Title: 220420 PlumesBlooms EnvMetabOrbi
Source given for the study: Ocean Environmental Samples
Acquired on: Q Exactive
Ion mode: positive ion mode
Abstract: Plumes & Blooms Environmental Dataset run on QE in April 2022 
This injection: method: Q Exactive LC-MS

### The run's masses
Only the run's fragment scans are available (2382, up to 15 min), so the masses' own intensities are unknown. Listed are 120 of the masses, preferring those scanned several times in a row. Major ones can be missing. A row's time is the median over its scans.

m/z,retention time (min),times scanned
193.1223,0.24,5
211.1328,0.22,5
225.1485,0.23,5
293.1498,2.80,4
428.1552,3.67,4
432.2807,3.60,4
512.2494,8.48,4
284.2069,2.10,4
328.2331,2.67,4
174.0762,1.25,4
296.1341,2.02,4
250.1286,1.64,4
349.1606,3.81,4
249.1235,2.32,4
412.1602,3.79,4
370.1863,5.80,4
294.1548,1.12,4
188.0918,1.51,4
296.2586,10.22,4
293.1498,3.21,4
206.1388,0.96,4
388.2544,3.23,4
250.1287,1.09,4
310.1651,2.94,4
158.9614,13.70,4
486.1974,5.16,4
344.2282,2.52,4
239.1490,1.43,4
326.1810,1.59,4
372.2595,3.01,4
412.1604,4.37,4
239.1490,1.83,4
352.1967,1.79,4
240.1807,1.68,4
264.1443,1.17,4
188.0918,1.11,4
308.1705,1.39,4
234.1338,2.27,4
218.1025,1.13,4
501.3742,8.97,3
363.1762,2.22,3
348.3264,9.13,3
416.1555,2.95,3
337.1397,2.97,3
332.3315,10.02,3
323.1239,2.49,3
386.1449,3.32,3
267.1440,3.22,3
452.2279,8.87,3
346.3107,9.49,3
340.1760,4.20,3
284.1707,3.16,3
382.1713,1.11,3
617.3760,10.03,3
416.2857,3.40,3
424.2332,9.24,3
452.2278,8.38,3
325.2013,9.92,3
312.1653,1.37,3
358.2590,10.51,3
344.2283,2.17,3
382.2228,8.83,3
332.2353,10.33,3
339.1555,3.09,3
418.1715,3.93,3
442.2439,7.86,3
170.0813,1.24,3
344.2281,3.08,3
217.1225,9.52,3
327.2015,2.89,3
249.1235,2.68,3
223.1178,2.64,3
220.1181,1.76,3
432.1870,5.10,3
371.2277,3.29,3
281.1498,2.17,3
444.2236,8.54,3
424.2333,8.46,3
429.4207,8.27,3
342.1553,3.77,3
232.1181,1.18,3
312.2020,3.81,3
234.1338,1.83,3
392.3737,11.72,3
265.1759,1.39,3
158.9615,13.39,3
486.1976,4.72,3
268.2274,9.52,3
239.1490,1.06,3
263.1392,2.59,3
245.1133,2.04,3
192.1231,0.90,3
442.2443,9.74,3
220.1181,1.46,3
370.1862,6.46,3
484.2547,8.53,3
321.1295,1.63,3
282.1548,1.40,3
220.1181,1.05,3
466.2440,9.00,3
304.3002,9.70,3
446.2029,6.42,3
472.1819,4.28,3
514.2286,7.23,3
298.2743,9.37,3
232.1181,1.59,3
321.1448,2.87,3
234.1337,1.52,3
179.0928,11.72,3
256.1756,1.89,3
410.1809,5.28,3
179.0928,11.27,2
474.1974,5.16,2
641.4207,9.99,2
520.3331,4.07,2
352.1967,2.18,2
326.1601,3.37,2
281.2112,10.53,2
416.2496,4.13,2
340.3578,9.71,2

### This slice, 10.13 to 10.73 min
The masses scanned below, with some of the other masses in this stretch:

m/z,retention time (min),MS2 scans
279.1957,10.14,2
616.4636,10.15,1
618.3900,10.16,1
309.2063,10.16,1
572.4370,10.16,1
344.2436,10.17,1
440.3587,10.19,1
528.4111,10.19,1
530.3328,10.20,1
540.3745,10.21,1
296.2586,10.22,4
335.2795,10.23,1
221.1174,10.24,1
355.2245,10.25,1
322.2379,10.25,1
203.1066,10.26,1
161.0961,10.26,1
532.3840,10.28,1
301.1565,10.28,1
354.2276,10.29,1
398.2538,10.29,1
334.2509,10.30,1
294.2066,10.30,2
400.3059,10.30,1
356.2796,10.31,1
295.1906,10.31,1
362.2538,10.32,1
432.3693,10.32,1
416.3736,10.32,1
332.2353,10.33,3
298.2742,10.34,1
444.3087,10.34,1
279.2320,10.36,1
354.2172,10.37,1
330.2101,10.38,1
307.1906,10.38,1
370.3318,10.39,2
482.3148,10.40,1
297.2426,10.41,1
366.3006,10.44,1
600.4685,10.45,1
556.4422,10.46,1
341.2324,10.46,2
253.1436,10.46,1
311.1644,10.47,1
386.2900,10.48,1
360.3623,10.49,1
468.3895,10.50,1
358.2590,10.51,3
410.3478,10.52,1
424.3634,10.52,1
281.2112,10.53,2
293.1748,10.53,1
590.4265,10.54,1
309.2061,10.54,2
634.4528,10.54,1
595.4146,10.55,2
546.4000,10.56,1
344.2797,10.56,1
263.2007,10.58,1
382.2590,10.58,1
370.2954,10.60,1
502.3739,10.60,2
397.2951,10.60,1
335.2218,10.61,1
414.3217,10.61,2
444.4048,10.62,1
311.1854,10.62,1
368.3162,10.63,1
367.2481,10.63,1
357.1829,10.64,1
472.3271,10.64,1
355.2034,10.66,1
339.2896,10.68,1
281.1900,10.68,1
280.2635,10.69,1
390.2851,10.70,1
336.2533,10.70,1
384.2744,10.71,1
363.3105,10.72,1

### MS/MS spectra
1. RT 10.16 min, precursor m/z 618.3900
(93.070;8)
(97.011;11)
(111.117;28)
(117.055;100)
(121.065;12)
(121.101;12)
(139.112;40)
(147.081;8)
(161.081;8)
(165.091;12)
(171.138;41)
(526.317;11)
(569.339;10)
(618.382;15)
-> Small ions: 171.138 C10H19O2+, 165.091 C10H13O2+, 161.081 C7H13O4+, 139.112 C9H15O+, 121.101 C9H13+, 121.065 C8H9O+, 117.055 C5H9O3+, 111.117 C8H15+, 93.070 C7H9+. Candidate ion formulas, none certain: C37H52N3O5+ 0.14. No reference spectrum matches.

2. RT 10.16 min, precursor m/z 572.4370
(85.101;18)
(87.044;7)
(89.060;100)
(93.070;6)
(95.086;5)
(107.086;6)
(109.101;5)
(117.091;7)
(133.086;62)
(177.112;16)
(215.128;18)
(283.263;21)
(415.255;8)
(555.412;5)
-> Likely formula C28H58O10 ([M+NH4]+, ion C28H62NO10+). (p = 0.94).
Peak assignments:
  555.412 = C28H59O10+
  415.255 = C18H39O10+
  283.263 = C18H35O2+
  215.128 = C11H19O4+
  177.112 = C8H17O4+
  133.086 = C6H13O3+
  117.091 = C6H13O2+
  109.101 = C8H13+
  107.086 = C8H11+
  95.086 = C7H11+
  93.070 = C7H9+
  89.060 = C4H9O2+
  87.044 = C4H7O2+
  85.101 = C6H13+
Possible structures for C28H58O10 [M+NH4]+ (probability):
  0.49 CCCCCCCCCCOCCOCCOCCOCCOCCOCCOCCOCCOCCO
  0.04 CC(C)CCCCCCCOCCOCCOCCOCCOCCOCCOCCOCCOCCO
  0.47 something else

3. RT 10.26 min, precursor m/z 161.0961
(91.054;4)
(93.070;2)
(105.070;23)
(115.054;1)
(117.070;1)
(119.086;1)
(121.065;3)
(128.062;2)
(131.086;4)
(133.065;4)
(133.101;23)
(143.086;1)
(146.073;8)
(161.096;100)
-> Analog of 4-Phenyl-3-buten-2-one (CC(=O)C=Cc1ccccc1); mass difference +14.0157, +CH2. Likely C11H12O, observed as [M+H]+. Suggests one more CH2 (methylated form or homolog). The scaffold is a hypothesis.
Peak assignments:
  161.096 = C11H13O+ precursor
  146.073 = C10H10O+•
  143.086 = C11H11+
  133.101 = C10H13+
  131.086 = C10H11+
  121.065 = C8H9O+
  119.086 = C9H11+
  117.070 = C9H9+
  115.054 = C9H7+
  105.070 = C8H9+
  93.070 = C7H9+
  91.054 = C7H7+

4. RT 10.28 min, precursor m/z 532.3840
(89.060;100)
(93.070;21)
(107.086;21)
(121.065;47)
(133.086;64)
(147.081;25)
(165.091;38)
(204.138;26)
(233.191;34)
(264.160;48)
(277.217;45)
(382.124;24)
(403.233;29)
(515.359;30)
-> Composition C28H54NO8+; not identified further. (p = 1.00). Class: Benzene and substituted derivatives.
Peak assignments:
  515.359 = C28H51O8+
  403.233 = C20H35O8+
  277.217 = C18H29O2+
  264.160 = C15H22NO3+
  233.191 = C16H25O+
  204.138 = C13H18NO+
  165.091 = C10H13O2+
  147.081 = C10H11O+
  121.065 = C8H9O+
  107.086 = C8H11+
  93.070 = C7H9+

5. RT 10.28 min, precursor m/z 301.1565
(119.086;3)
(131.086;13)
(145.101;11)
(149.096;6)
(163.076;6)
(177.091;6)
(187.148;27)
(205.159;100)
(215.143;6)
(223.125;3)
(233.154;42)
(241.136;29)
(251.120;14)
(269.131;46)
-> Neutral losses: CH4O to 269.131, C2H4O2 to 241.136. Candidate ion formulas, none certain: C15H26O4P+ 0.75. If right, neutral C15H25O4P, [M+H]+. Under C15H26O4P+: peaks explained: 269.131 C14H22O3P+, 215.143 C15H19O+, 205.159 C14H21O+, 187.148 C14H19+, 149.096 C10H13O+, 145.101 C11H13+, 131.086 C10H11+. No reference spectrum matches.

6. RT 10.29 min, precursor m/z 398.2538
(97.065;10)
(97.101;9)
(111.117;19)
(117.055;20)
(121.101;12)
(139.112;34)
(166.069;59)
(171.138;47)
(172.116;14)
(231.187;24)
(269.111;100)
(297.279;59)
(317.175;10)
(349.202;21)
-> Composition C21H36NO6+; not identified further. This scan alone may not settle the call. Much of the strong signal is not assigned to this ion.

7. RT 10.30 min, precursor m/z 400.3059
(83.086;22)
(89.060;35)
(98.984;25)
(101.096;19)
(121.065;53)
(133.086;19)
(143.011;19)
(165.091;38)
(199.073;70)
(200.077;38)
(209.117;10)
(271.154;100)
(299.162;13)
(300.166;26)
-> Likely formula C22H38O5 ([M+NH4]+, ion C22H42NO5+). (p = 0.99). Class: Benzene and substituted derivatives.
Peak assignments:
  271.154 = C14H23O5+
  209.117 = C12H17O3+
  165.091 = C10H13O2+
  121.065 = C8H9O+
  101.096 = C6H13O+
  83.086 = C6H11+
Possible structures for C22H38O5 [M+NH4]+ (probability):
  0.44 Triton X-45(n=4), CC(C)(C)CC(C)(C)c1ccc(OCCOCCOCCOCCO)cc1
  0.56 something else

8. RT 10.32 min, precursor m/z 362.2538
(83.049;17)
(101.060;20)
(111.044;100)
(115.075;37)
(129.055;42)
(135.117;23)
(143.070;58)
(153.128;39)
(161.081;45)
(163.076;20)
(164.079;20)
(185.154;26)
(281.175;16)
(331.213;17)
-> Likely formula C18H32O6 ([M+NH4]+, ion C18H36NO6+). (p = 0.98). Class: Fatty Acyls.
Peak assignments:
  281.175 = C16H25O4+
  185.154 = C11H21O2+
  163.076 = C10H11O2+
  161.081 = C7H13O4+
  153.128 = C10H17O+
  143.070 = C7H11O3+
  135.117 = C10H15+
  129.055 = C6H9O3+
  115.075 = C6H11O2+
  111.044 = C6H7O2+
  101.060 = C5H9O2+
  83.049 = C5H7O+

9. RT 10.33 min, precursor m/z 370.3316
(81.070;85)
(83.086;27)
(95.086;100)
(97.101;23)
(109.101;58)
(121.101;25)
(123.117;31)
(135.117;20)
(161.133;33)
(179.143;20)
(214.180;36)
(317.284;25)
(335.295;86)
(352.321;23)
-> Composition C22H44NO3+; not identified further. (p = 0.99).
Peak assignments:
  352.321 = C22H42NO2+
  335.295 = C22H39O2+
  317.284 = C22H37O+
  214.180 = C12H24NO2+
  179.143 = C12H19O+
  161.133 = C12H17+
  135.117 = C10H15+
  123.117 = C9H15+
  121.101 = C9H13+
  109.101 = C8H13+
  97.101 = C7H13+
  95.086 = C7H11+
  83.086 = C6H11+
  81.070 = C6H9+

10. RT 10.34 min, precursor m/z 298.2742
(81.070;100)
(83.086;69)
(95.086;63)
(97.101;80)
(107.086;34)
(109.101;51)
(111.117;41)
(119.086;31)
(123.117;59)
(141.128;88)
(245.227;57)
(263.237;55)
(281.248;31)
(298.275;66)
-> Composition C18H36NO2+; not identified further. (p = 1.00). Class: Fatty Acyls.
Peak assignments:
  298.275 = C18H36NO2+ precursor
  281.248 = C18H33O2+
  263.237 = C18H31O+
  245.227 = C18H29+
  141.128 = C9H17O+
  123.117 = C9H15+
  119.086 = C9H11+
  111.117 = C8H15+
  109.101 = C8H13+
  107.086 = C8H11+
  97.101 = C7H13+
  95.086 = C7H11+
  83.086 = C6H11+
  81.070 = C6H9+

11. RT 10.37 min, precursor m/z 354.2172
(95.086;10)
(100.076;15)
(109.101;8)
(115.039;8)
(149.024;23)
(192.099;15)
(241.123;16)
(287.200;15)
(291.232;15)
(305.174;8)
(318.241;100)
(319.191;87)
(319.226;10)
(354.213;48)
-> Neutral losses: HCl to 318.241. Small ions: 115.039 C5H7O3+, 109.101 C8H13+, 100.076 C5H10NO+, 95.086 C7H11+. No confident formula. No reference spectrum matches.

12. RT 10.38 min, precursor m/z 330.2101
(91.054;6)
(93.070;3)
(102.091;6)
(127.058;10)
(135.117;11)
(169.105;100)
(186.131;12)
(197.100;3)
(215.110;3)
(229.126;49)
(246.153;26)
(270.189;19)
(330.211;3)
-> Likely formula C17H31NO3S ([M+H]+, ion C17H32NO3S+). (p = 0.92). Class: Carboxylic acids and derivatives.
Peak assignments:
  330.211 = C17H32NO3S+ precursor
  270.189 = C15H28NOS+
  246.153 = C12H24NO2S+
  229.126 = C12H21O2S+
  186.131 = C10H20NS+
  169.105 = C10H17S+
  135.117 = C10H15+
  127.058 = C7H11S+
  102.091 = C5H12NO+
  91.054 = C7H7+

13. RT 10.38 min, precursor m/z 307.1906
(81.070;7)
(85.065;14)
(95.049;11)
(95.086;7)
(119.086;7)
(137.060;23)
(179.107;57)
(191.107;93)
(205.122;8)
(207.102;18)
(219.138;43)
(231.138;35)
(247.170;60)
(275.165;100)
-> Composition C18H27O4+; not identified further. (p = 1.00).
Peak assignments:
  275.165 = C17H23O3+
  247.170 = C16H23O2+
  231.138 = C15H19O2+
  219.138 = C14H19O2+
  207.102 = C12H15O3+
  205.122 = C13H17O2+
  191.107 = C12H15O2+
  179.107 = C11H15O2+
  137.060 = C8H9O2+
  119.086 = C9H11+
  95.086 = C7H11+
  95.049 = C6H7O+
  85.065 = C5H9O+
  81.070 = C6H9+

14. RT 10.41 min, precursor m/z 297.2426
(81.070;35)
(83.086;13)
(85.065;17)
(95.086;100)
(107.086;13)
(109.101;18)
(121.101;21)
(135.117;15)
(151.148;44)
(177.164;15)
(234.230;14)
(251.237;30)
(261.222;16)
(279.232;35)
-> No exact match. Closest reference: 8-hydroxy-8-(3-octyloxiran-2-yl)octanoic acid, CCCCCCCCC1OC1C(O)CCCCCCC(=O)O ([M+H]+ 315.2530), shifted by -18.0106 (-H2O). Ion formula C18H33O3+. The formula is firmer than the structure.
Peak assignments:
  279.232 = C18H31O2+
  261.222 = C18H29O+
  251.237 = C17H31O+
  177.164 = C13H21+
  151.148 = C11H19+
  135.117 = C10H15+
  121.101 = C9H13+
  109.101 = C8H13+
  107.086 = C8H11+
  95.086 = C7H11+
  83.086 = C6H11+
  81.070 = C6H9+

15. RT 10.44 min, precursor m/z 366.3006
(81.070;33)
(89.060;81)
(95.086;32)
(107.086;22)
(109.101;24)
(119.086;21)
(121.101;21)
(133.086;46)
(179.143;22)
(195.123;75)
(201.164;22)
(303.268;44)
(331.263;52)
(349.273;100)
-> Composition C22H40NO3+; not identified further. (p = 1.00).
Peak assignments:
  331.263 = C22H35O2+
  303.268 = C21H35O+
  201.164 = C15H21+
  179.143 = C12H19O+
  121.101 = C9H13+
  119.086 = C9H11+
  109.101 = C8H13+
  107.086 = C8H11+
  95.086 = C7H11+
  81.070 = C6H9+

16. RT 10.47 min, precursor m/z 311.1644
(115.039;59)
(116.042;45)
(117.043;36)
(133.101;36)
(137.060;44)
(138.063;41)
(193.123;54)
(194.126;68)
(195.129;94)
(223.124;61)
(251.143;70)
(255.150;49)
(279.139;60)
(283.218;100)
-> Tentative composition C20H23O3+. Much of the strong signal is not assigned to this ion.

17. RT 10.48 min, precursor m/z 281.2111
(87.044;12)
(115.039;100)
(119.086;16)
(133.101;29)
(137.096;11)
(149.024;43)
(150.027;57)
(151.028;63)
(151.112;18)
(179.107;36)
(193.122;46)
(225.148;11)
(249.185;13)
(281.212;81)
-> Composition C17H29O3+; not identified further. (p = 0.96).
Peak assignments:
  281.212 = C17H29O3+ precursor
  249.185 = C16H25O2+
  225.148 = C13H21O3+
  193.122 = C12H17O2+
  179.107 = C11H15O2+
  151.112 = C10H15O+
  137.096 = C9H13O+
  133.101 = C10H13+
  119.086 = C9H11+
  115.039 = C5H7O3+
  87.044 = C4H7O2+

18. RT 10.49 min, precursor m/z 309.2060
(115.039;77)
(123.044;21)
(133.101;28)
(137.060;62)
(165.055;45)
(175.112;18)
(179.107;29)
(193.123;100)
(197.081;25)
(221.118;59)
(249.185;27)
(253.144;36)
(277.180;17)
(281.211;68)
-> Composition C18H29O4+; not identified further. (p = 1.00).
Peak assignments:
  281.211 = C17H29O3+
  277.180 = C17H25O3+
  253.144 = C14H21O4+
  249.185 = C16H25O2+
  221.118 = C13H17O3+
  197.081 = C10H13O4+
  193.123 = C12H17O2+
  179.107 = C11H15O2+
  175.112 = C12H15O+
  165.055 = C9H9O3+
  137.060 = C8H9O2+
  133.101 = C10H13+
  123.044 = C7H7O2+
  115.039 = C5H7O3+

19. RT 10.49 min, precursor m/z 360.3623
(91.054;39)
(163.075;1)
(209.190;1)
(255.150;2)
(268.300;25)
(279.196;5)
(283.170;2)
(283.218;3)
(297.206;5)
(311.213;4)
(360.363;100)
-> Likely Cetalkonium, CCCCCCCCCCCCCCCC[N+](C)(C)Cc1ccccc1 or a close isomer (C25H46N, [M]+). (p = 0.87). Class: Benzene and substituted derivatives. This scan alone may not settle the call.
Peak assignments:
  360.363 = C25H46N+ precursor
  268.300 = C18H38N+
  91.054 = C7H7+

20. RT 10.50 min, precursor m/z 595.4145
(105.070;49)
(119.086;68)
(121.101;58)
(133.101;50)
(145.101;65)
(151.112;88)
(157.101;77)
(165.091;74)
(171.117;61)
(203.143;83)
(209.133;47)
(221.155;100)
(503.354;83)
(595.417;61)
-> Small ions: 171.117 C13H15+, 165.091 C10H13O2+, 157.101 C12H13+, 151.112 C10H15O+, 145.101 C11H13+, 133.101 C10H13+, 121.101 C9H13+, 119.086 C9H11+, 105.070 C8H9+. No confident formula. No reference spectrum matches.

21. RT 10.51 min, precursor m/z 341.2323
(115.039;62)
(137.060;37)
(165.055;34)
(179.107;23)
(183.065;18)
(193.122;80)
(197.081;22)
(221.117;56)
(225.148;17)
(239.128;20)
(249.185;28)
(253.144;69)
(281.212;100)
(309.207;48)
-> Likely formula C19H32O5 ([M+H]+, ion C19H33O5+). (p = 0.90).
Peak assignments:
  309.207 = C18H29O4+
  281.212 = C17H29O3+
  253.144 = C14H21O4+
  249.185 = C16H25O2+
  239.128 = C13H19O4+
  225.148 = C13H21O3+
  197.081 = C10H13O4+
  193.122 = C12H17O2+
  183.065 = C9H11O4+
  179.107 = C11H15O2+
  165.055 = C9H9O3+
  137.060 = C8H9O2+
  115.039 = C5H7O3+

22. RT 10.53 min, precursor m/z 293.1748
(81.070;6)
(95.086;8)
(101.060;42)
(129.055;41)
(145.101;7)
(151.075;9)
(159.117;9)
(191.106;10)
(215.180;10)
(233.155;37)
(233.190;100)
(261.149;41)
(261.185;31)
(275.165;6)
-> Likely formula C17H24O4 ([M+H]+, ion C17H25O4+). (p = 0.88).
Peak assignments:
  275.165 = C17H23O3+
  261.149 = C16H21O3+
  233.155 = C15H21O2+
  215.180 = C16H23+
  191.106 = C12H15O2+
  159.117 = C12H15+
  151.075 = C9H11O2+
  145.101 = C11H13+
  129.055 = C6H9O3+
  101.060 = C5H9O2+
  95.086 = C7H11+
  81.070 = C6H9+

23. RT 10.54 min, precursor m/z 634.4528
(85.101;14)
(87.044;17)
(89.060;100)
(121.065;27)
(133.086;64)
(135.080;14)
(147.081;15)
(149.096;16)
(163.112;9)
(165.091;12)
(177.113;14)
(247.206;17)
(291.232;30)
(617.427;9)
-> C33H60O10, [M+NH4]+: Nonoxynol-9 or an isomer (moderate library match). CCCCCCCCCc1ccc(OCCOCCOCCOCCOCCOCCOCCOCCOCCO)cc1. (Benzenoids / Phenol ethers).
Peak assignments:
  617.427 = C33H61O10+
  291.232 = C19H31O2+
  247.206 = C17H27O+
  177.113 = C8H17O4+
  165.091 = C10H13O2+
  163.112 = C11H15O+
  149.096 = C10H13O+
  147.081 = C10H11O+
  135.080 = C9H11O+
  133.086 = C6H13O3+
  121.065 = C8H9O+
  89.060 = C4H9O2+
  87.044 = C4H7O2+
  85.101 = C6H13+

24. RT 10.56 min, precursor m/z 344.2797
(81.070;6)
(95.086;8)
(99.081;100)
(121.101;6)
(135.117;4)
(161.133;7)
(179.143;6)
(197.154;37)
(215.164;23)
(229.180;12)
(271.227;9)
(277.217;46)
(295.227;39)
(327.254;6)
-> Composition C19H38NO4+; not identified further. (p = 0.99).
Peak assignments:
  327.254 = C19H35O4+
  295.227 = C18H31O3+
  277.217 = C18H29O2+
  271.227 = C16H31O3+
  229.180 = C13H25O3+
  215.164 = C12H23O3+
  197.154 = C12H21O2+
  179.143 = C12H19O+
  161.133 = C12H17+
  135.117 = C10H15+
  121.101 = C9H13+
  99.081 = C6H11O+
  95.086 = C7H11+
  81.070 = C6H9+

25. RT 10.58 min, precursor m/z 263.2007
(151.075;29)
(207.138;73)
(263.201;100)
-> Composition C17H27O2+; not identified further. (p = 0.98).
Peak assignments:
  263.201 = C17H27O2+ precursor
  207.138 = C13H19O2+
  151.075 = C9H11O2+

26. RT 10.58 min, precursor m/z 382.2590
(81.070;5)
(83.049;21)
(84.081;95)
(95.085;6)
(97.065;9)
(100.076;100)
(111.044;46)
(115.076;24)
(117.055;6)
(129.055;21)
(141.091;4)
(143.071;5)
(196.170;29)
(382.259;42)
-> Tentative composition C21H36NO5+. (p = 0.86).
Peak assignments:
  382.259 = C21H36NO5+ precursor
  196.170 = C12H22NO+
  143.071 = C7H11O3+
  141.091 = C8H13O2+
  129.055 = C6H9O3+
  117.055 = C5H9O3+
  115.076 = C6H11O2+
  111.044 = C6H7O2+
  100.076 = C5H10NO+
  97.065 = C6H9O+
  95.085 = C7H11+
  84.081 = C5H10N+
  83.049 = C5H7O+
  81.070 = C6H9+

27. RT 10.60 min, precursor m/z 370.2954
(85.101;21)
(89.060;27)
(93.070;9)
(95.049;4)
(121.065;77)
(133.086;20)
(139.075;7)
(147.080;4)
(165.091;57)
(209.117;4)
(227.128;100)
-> Likely formula C21H36O4 ([M+NH4]+, ion C21H40NO4+). (p = 0.99). Class: Phenol ethers.
Peak assignments:
  227.128 = C12H19O4+
  165.091 = C10H13O2+
  147.080 = C10H11O+
  139.075 = C8H11O2+
  121.065 = C8H9O+
  95.049 = C6H7O+
  93.070 = C7H9+
  85.101 = C6H13+
Possible structures for C21H36O4 [M+NH4]+ (probability):
  0.29 CCCCCCC(C)(C)c1ccc(OCCOCCOCCO)cc1
  0.71 something else

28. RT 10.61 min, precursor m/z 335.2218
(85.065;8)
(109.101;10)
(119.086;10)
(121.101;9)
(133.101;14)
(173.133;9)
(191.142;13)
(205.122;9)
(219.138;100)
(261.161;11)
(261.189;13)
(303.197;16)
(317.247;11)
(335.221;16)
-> Composition C20H31O4+; not identified further. (p = 1.00).
Peak assignments:
  335.221 = C20H31O4+ precursor
  219.138 = C14H19O2+
  205.122 = C13H17O2+
  191.142 = C13H19O+
  173.133 = C13H17+
  133.101 = C10H13+
  121.101 = C9H13+
  119.086 = C9H11+
  109.101 = C8H13+
  85.065 = C5H9O+

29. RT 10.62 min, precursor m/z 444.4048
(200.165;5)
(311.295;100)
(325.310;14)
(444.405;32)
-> Tentative composition C26H54NO4+. (p = 0.67).
Peak assignments:
  444.405 = C26H54NO4+ precursor
  325.310 = C21H41O2+
  311.295 = C20H39O2+
  200.165 = C11H22NO2+

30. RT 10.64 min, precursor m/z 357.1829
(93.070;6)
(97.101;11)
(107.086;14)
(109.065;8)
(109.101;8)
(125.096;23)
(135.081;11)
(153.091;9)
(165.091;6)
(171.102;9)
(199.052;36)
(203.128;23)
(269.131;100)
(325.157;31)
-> Neutral losses: CH4O to 325.157. Candidate ion formulas, none certain: C18H30O5P+ 0.62; C19H30ClO4+ 0.11. If right, neutral C18H29O5P, [M+H]+. Under C18H30O5P+: assigned ions: 325.157 C17H26O4P+, 269.131 C14H22O3P+, 199.052 C9H12O3P+, 165.091 C10H13O2+, 153.091 C9H13O2+, 135.081 C9H11O+, 125.096 C8H13O+, 109.101 C8H13+, 109.065 C7H9O+, 107.086 C8H11+, 97.101 C7H13+, 93.070 C7H9+. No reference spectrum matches.

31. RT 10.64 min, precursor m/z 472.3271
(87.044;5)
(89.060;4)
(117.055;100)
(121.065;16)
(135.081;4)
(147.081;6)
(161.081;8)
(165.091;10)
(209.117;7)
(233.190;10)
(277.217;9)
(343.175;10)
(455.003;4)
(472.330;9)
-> Likely formula C25H42O7 ([M+NH4]+, ion C25H46NO7+). (p = 0.96). Class: Benzene and substituted derivatives.
Peak assignments:
  472.330 = C25H46NO7+ precursor
  343.175 = C17H27O7+
  277.217 = C18H29O2+
  233.190 = C16H25O+
  209.117 = C12H17O3+
  165.091 = C10H13O2+
  161.081 = C7H13O4+
  147.081 = C10H11O+
  135.081 = C9H11O+
  121.065 = C8H9O+
  117.055 = C5H9O3+
  87.044 = C4H7O2+
Possible structures for C25H42O7 [M+NH4]+ (probability):
  0.21 COC(=O)COCCOCCOCCOCCOc1ccc(C(C)(C)CC(C)(C)C)cc1 (in silico)
  0.04 CCCCCCCCc1ccc(OCCOCCOCCOCCOCC(=O)OC)cc1
  0.75 something else

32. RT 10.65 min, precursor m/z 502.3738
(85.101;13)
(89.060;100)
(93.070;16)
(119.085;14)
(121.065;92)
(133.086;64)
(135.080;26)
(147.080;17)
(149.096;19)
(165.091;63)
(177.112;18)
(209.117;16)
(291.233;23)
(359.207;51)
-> Composition C27H52NO7+; not identified further. (p = 1.00). Class: Benzene and substituted derivatives.
Peak assignments:
  359.207 = C18H31O7+
  209.117 = C12H17O3+
  165.091 = C10H13O2+
  149.096 = C10H13O+
  147.080 = C10H11O+
  135.080 = C9H11O+
  121.065 = C8H9O+
  119.085 = C9H11+
  93.070 = C7H9+
  85.101 = C6H13+

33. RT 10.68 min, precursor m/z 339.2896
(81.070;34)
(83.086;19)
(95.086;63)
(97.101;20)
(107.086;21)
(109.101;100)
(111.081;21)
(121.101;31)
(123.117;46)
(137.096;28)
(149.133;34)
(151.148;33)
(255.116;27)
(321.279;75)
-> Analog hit: FA 20:2 | [M+H]+ | delta +30.0106 | +CH2O. That gives C21H38O3 ([M+H]+). The scaffold is a hypothesis.
Peak assignments:
  321.279 = C21H37O2+
  151.148 = C11H19+
  149.133 = C11H17+
  137.096 = C9H13O+
  123.117 = C9H15+
  121.101 = C9H13+
  111.081 = C7H11O+
  109.101 = C8H13+
  107.086 = C8H11+
  97.101 = C7H13+
  95.086 = C7H11+
  83.086 = C6H11+
  81.070 = C6H9+

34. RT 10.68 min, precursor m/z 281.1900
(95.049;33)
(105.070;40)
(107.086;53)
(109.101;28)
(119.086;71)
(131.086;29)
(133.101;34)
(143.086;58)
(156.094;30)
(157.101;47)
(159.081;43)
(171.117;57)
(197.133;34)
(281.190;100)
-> Composition C20H25O+; not identified further. (p = 1.00).
Peak assignments:
  281.190 = C20H25O+ precursor
  197.133 = C15H17+
  171.117 = C13H15+
  159.081 = C11H11O+
  157.101 = C12H13+
  156.094 = C12H12+•
  143.086 = C11H11+
  133.101 = C10H13+
  131.086 = C10H11+
  119.086 = C9H11+
  109.101 = C8H13+
  107.086 = C8H11+
  105.070 = C8H9+
  95.049 = C6H7O+

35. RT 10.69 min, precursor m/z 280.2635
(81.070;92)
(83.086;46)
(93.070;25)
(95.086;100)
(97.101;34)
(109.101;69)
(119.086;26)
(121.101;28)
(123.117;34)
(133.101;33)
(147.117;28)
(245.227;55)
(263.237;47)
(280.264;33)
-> Composition C18H34NO+; not identified further. (p = 0.99). Class: Fatty Acyls.
Peak assignments:
  280.264 = C18H34NO+ precursor
  263.237 = C18H31O+
  245.227 = C18H29+
  147.117 = C11H15+
  133.101 = C10H13+
  123.117 = C9H15+
  121.101 = C9H13+
  119.086 = C9H11+
  109.101 = C8H13+
  97.101 = C7H13+
  95.086 = C7H11+
  93.070 = C7H9+
  83.086 = C6H11+
  81.070 = C6H9+

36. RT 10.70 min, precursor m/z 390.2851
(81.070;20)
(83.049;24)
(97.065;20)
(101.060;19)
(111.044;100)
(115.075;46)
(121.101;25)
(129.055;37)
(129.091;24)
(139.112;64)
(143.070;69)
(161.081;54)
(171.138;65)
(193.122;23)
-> Likely formula C20H36O6 ([M+NH4]+, ion C20H40NO6+). (p = 0.98). Class: Fatty Acyls.
Peak assignments:
  193.122 = C12H17O2+
  171.138 = C10H19O2+
  161.081 = C7H13O4+
  143.070 = C7H11O3+
  139.112 = C9H15O+
  129.091 = C7H13O2+
  129.055 = C6H9O3+
  121.101 = C9H13+
  115.075 = C6H11O2+
  111.044 = C6H7O2+
  101.060 = C5H9O2+
  97.065 = C6H9O+
  83.049 = C5H7O+
  81.070 = C6H9+

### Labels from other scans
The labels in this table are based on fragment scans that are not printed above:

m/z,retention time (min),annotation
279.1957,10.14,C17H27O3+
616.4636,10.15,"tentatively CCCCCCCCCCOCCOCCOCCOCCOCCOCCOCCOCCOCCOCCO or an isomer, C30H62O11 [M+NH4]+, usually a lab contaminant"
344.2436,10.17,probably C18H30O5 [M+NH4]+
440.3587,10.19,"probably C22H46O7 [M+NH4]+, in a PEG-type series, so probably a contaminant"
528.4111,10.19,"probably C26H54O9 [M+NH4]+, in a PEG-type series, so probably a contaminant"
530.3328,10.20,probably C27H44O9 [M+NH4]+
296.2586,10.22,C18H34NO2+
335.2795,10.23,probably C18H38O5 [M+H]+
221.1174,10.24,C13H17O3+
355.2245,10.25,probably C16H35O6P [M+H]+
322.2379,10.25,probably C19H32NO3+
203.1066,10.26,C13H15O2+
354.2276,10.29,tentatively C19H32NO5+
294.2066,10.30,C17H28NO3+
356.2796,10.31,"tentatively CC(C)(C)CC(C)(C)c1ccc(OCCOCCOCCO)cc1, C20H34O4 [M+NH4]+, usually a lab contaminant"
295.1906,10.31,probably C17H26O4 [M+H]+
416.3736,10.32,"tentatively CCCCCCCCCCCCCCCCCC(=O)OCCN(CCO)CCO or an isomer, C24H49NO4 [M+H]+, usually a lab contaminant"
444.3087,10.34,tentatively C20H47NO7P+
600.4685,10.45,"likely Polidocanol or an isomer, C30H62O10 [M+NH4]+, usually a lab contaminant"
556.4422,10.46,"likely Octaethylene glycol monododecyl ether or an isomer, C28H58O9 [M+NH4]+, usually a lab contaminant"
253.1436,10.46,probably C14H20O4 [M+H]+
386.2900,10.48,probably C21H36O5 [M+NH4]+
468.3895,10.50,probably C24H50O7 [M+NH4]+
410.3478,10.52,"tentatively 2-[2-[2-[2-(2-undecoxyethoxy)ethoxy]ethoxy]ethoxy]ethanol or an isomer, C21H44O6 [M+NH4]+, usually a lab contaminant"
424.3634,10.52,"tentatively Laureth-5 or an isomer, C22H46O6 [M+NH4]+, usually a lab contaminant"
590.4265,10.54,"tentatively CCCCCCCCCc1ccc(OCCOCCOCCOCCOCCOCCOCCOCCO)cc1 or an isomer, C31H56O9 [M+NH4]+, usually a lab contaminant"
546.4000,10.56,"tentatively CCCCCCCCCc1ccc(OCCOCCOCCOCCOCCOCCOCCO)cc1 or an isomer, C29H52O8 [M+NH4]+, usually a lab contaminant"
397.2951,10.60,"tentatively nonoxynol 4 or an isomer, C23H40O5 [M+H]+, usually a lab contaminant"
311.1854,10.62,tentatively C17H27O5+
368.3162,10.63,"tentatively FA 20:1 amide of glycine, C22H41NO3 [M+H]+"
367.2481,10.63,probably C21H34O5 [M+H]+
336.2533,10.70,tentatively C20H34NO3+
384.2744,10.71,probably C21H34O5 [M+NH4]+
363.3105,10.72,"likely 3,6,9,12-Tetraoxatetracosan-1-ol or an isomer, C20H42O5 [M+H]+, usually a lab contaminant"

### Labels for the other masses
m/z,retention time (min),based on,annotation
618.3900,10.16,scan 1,not assigned
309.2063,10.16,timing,probably [M+H-H2O]+ of the molecule that gives 344.2436 (C18H30O5)
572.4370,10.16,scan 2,"probably C28H58O10 [M+NH4]+, in a PEG-type series, so probably a contaminant"
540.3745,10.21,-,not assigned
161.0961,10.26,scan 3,probably C11H12O [M+H]+
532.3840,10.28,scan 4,C28H54NO8+
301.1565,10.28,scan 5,not assigned
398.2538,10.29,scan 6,probably C21H36NO6+ (the spectrum may be mixed)
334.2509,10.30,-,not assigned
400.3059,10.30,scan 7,probably C22H38O5 [M+NH4]+
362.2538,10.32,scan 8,probably C18H32O6 [M+NH4]+
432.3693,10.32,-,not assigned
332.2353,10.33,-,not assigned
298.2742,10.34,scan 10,C18H36NO2+
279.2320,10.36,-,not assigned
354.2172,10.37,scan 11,not assigned
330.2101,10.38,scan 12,probably C17H31NO3S [M+H]+
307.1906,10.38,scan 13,C18H27O4+
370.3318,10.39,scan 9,C22H44NO3+
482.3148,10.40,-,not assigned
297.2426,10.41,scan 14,C18H33O3+
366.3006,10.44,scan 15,C22H40NO3+
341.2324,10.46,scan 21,probably C19H32O5 [M+H]+
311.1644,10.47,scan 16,tentatively C20H23O3+ (the spectrum may be mixed)
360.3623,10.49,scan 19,"likely Cetalkonium or an isomer, C25H46N [M]+, usually a lab contaminant"
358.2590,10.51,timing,probably [M+NH4]+ of the molecule that gives 341.2324 (C19H32O5)
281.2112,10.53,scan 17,C17H29O3+
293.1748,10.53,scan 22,probably C17H24O4 [M+H]+
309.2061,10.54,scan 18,C18H29O4+
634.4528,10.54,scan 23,"tentatively Nonoxynol-9 or an isomer, C33H60O10 [M+NH4]+, usually a lab contaminant"
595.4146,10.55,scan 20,not assigned
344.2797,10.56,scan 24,C19H38NO4+
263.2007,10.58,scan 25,C17H27O2+
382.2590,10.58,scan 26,tentatively C21H36NO5+
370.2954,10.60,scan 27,"probably C21H36O4 [M+NH4]+, in a PEG-type series, so probably a contaminant"
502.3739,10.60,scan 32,"C27H52NO7+, in a PEG-type series, so probably a contaminant"
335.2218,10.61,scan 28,C20H31O4+
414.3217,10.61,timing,"probably [M+NH4]+ of the molecule that gives 397.2951 (tentatively nonoxynol 4 or an isomer), usually a lab contaminant"
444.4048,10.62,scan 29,tentatively C26H54NO4+
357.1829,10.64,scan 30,not assigned
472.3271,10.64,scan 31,probably C25H42O7 [M+NH4]+
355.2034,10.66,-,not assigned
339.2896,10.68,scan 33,probably C21H38O3 [M+H]+
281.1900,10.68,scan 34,C20H25O+
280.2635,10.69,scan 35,C18H34NO+
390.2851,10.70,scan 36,probably C20H36O6 [M+NH4]+

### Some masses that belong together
- At 10.17 min, 2 masses probably come from one molecule, C18H30O5: 344.2436 [M+NH4]+ and 309.2063 [M+H-H2O]+.
- At 10.46 min, 2 masses probably come from one molecule, C19H32O5: 341.2324 [M+H]+ and 358.2590 [M+NH4]+.
- At 10.60 min, 2 masses probably come from one molecule, tentatively nonoxynol 4 or an isomer (C23H40O5), usually a lab contaminant: 397.2951 [M+H]+ and 414.3217 [M+NH4]+.